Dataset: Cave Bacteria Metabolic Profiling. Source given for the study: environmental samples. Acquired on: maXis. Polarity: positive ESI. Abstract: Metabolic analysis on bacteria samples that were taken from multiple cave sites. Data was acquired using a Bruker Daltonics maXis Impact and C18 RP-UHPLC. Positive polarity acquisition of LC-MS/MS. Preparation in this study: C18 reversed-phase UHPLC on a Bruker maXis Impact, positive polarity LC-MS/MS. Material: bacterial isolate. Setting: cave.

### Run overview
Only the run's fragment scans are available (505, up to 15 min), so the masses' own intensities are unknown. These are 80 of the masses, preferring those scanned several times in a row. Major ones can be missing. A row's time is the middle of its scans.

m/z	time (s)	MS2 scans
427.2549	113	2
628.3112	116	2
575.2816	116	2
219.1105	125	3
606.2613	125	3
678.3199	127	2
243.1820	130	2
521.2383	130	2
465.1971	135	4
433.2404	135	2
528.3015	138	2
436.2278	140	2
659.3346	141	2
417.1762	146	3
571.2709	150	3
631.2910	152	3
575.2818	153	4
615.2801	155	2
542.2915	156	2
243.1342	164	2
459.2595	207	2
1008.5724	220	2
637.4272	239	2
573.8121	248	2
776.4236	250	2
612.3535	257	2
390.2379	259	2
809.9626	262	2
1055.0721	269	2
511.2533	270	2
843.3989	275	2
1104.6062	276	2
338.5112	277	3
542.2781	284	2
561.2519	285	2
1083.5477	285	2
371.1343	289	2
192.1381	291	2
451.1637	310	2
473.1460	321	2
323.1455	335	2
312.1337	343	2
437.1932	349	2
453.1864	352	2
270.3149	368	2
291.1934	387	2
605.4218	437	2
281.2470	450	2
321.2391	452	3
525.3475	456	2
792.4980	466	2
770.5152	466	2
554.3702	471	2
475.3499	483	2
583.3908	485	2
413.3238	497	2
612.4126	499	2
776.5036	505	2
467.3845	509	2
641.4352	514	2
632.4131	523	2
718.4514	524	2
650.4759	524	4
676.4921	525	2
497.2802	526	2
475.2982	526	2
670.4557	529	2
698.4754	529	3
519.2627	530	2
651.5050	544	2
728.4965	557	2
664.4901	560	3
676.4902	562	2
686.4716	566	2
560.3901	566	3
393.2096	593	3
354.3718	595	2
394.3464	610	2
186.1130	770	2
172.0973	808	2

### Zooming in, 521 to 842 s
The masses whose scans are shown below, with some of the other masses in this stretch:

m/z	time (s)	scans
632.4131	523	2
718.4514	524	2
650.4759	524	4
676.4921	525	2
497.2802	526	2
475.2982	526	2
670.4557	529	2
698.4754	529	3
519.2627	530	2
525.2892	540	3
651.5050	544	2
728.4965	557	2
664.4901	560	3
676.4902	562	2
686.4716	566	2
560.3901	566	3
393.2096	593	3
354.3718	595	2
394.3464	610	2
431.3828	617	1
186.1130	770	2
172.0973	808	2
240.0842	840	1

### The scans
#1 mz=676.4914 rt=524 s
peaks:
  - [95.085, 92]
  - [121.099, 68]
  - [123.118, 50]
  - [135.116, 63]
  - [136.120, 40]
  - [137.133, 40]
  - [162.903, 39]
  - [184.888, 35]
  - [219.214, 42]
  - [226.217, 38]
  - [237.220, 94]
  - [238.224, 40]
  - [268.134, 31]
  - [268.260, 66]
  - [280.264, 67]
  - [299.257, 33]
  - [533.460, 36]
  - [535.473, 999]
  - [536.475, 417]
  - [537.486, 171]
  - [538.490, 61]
Lipid: PE 31:1 (C36H70NO8P, [M+H]+).
Assigned peaks: 95.085: C7H11+; 123.118: C9H15+; 135.116: C10H15+; 237.220: C16H29O+; 280.264: C18H34NO+; 535.473: C34H63O4+

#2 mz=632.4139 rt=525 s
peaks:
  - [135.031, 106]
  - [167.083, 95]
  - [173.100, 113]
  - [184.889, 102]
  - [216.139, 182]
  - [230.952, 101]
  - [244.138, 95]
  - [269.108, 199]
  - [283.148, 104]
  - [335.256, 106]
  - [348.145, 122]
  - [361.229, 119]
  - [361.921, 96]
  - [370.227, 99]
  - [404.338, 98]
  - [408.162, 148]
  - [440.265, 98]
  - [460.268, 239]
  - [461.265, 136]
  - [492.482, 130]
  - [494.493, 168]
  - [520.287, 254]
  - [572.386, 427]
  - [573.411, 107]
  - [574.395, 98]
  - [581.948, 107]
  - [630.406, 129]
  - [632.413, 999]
Best ion formula, uncertain: C34H59NNaO8+. A better scan would help confirm this. Confidence 0.71.
Assigned peaks: 216.139: C14H18NO+; 348.145: C16H23NNaO6+; 370.227: C19H32NO6+; 404.338: C22H46NO5+; 408.162: C18H27NNaO8+; 460.268: C24H39NNaO6+; 520.287: C26H43NNaO8+; 572.386: C32H55NNaO6+; 573.411: C33H58NaO6+

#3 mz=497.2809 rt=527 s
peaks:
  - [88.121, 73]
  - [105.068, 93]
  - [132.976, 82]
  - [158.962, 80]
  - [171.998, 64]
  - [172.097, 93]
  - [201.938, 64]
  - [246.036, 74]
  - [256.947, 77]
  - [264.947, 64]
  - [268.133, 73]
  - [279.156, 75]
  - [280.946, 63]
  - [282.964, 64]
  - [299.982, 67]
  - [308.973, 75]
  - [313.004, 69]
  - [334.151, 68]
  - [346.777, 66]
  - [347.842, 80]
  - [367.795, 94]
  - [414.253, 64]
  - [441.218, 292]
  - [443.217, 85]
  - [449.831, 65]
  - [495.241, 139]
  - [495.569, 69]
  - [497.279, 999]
Best ion formula, uncertain: C28H43NaO4P+. Another ion of the same compound would help confirm this.

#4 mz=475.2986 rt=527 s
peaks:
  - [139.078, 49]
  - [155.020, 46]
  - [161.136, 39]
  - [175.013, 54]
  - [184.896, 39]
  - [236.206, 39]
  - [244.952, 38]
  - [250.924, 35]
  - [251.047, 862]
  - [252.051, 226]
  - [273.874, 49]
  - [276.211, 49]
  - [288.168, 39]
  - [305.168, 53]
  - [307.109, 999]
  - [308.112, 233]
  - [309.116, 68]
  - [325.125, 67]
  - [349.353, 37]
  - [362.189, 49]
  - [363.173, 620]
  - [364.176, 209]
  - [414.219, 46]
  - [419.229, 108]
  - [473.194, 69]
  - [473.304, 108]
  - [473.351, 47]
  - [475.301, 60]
Ion C28H44O4P+, likely [M+H]+ of C28H43O4P; structure open. Confidence 0.86.
Assigned peaks: 307.109: C16H20O4P+; 363.173: C20H28O4P+; 475.301: C28H44O4P+ precursor

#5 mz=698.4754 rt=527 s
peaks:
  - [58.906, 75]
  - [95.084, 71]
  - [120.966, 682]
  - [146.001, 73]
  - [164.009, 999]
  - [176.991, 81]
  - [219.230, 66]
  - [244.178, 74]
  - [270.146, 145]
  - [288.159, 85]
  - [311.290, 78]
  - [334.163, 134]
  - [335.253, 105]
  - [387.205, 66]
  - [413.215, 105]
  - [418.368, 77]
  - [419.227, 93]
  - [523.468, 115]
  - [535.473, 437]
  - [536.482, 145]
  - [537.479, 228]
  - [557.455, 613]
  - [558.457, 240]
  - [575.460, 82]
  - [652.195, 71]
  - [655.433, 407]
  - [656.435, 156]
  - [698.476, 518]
Appears at about the same time as scan 1, and together they fit one molecule, C36H70NO8P, as [M+H]+ there and [M+Na]+ here. That would make the ion C36H70NNaO8P+.
Assigned peaks: 146.001: C4H5NO3P+; 176.991: C3H7NaO5P+; 557.455: C34H62NaO4+; 655.433: C34H65NaO8P+; 698.476: C36H70NNaO8P+ precursor

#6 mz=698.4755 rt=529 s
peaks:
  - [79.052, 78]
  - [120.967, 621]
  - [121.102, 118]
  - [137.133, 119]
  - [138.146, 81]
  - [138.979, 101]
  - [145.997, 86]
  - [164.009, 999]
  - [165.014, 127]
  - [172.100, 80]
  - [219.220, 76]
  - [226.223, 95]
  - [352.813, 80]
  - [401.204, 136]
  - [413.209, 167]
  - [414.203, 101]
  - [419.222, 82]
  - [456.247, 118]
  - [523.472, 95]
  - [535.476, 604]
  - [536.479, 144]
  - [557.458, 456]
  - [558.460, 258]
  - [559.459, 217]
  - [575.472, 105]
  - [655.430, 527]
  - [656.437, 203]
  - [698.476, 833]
Elutes with scan 1, and the two masses fit one molecule, C36H70NO8P, as [M+H]+ there and [M+Na]+ here. That would make the ion C36H70NNaO8P+.
Assigned peaks: 121.102: C9H13+; 137.133: C10H17+; 138.979: C2H4O5P+; 145.997: C2H6NNaO3P+; 401.204: C18H35NaO6P+; 413.209: C19H35NaO6P+; 414.203: C18H34NNaO6P+; 456.247: C21H40NNaO6P+; 557.458: C34H62NaO4+; 575.472: C34H64NaO5+; 655.430: C34H65NaO8P+; 698.476: C36H70NNaO8P+ precursor

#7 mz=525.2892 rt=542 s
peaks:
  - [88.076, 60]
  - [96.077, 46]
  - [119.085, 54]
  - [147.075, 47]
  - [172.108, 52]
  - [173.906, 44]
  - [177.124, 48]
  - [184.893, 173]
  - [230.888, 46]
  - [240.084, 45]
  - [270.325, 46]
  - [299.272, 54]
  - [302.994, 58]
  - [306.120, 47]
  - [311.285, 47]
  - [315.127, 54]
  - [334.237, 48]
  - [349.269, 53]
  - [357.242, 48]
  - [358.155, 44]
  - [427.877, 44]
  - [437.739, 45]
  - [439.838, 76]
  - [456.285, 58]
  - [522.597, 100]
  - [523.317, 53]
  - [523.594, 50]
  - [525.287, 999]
Low-mass fragments fit 147.075 C5H11N2O3+, 88.076 C4H10NO+.

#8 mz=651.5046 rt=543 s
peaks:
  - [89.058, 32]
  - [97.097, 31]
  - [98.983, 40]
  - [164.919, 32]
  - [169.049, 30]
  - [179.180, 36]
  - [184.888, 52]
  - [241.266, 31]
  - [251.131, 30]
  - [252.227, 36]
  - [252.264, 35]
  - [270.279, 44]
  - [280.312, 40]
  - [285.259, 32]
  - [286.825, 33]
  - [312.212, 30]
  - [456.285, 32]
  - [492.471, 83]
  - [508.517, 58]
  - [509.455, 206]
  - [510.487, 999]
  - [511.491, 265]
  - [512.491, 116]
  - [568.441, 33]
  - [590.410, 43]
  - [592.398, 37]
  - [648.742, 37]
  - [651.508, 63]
Tentatively the lipid PE-Cer 32:0;O3 (C34H71N2O7P, [M+H]+). Another ion of the same compound would help confirm this. Confidence 0.68.
Assigned peaks: 270.279: C17H36NO+; 510.487: C32H64NO3+; 651.508: C34H72N2O7P+ precursor

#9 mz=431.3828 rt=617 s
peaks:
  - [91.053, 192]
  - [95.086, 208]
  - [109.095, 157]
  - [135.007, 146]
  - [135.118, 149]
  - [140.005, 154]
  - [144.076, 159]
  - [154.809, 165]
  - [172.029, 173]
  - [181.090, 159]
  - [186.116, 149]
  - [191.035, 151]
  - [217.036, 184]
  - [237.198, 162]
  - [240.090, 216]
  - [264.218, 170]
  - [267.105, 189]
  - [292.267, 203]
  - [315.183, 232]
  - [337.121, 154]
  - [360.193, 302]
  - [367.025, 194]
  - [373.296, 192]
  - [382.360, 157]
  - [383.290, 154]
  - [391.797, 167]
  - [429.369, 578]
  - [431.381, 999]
Low-mass fragments fit 135.118 C10H15+, 95.086 C7H11+.

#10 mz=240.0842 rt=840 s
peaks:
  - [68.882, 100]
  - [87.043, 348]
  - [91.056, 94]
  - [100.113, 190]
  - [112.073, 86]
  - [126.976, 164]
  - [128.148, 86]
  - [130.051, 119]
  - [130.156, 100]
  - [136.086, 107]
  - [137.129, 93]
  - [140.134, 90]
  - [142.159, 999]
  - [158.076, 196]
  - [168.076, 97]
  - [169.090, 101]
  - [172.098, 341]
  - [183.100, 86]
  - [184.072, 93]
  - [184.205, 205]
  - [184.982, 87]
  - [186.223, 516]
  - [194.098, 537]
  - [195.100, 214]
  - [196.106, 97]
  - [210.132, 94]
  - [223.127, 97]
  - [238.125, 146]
Low-mass fragments fit 100.113 C6H14N+, 87.043 C4H7O2+.

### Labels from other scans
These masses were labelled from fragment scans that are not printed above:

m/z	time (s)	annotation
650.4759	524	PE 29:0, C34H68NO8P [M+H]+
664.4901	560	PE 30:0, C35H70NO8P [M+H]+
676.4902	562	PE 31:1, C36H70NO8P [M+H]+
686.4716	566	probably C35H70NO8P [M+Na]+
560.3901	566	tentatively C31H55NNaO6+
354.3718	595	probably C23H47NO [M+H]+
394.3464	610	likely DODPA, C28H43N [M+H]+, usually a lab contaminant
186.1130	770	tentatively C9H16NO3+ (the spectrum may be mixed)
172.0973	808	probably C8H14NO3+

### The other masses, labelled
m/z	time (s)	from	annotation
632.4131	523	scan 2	tentatively C34H59NNaO8+
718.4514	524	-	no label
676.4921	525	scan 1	PE 31:1, C36H70NO8P [M+H]+
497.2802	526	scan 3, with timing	probably [M+Na]+ of the molecule that gives 475.2982 (C28H43O4P)
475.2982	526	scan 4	probably C28H43O4P [M+H]+
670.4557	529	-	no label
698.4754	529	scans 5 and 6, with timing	probably [M+Na]+ of the molecule that gives 676.4921 (PE 31:1)
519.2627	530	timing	probably [M+2Na-H]+ of the molecule that gives 475.2982 (C28H43O4P)
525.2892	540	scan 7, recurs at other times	no label (perhaps background, or a peak's tail)
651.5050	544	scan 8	tentatively PE-Cer 32:0;O3, C34H71N2O7P [M+H]+
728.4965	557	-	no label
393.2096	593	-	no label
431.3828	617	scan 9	no label
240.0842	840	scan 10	no label

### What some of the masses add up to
- At 525 s, 2 masses probably come from one molecule, PE 31:1 (C36H70NO8P): 676.4921 [M+H]+ and 698.4754 [M+Na]+.
- At 526 s, 3 masses probably come from one molecule, C28H43O4P: 475.2982 [M+H]+, 497.2802 [M+Na]+ and 519.2627 [M+2Na-H]+.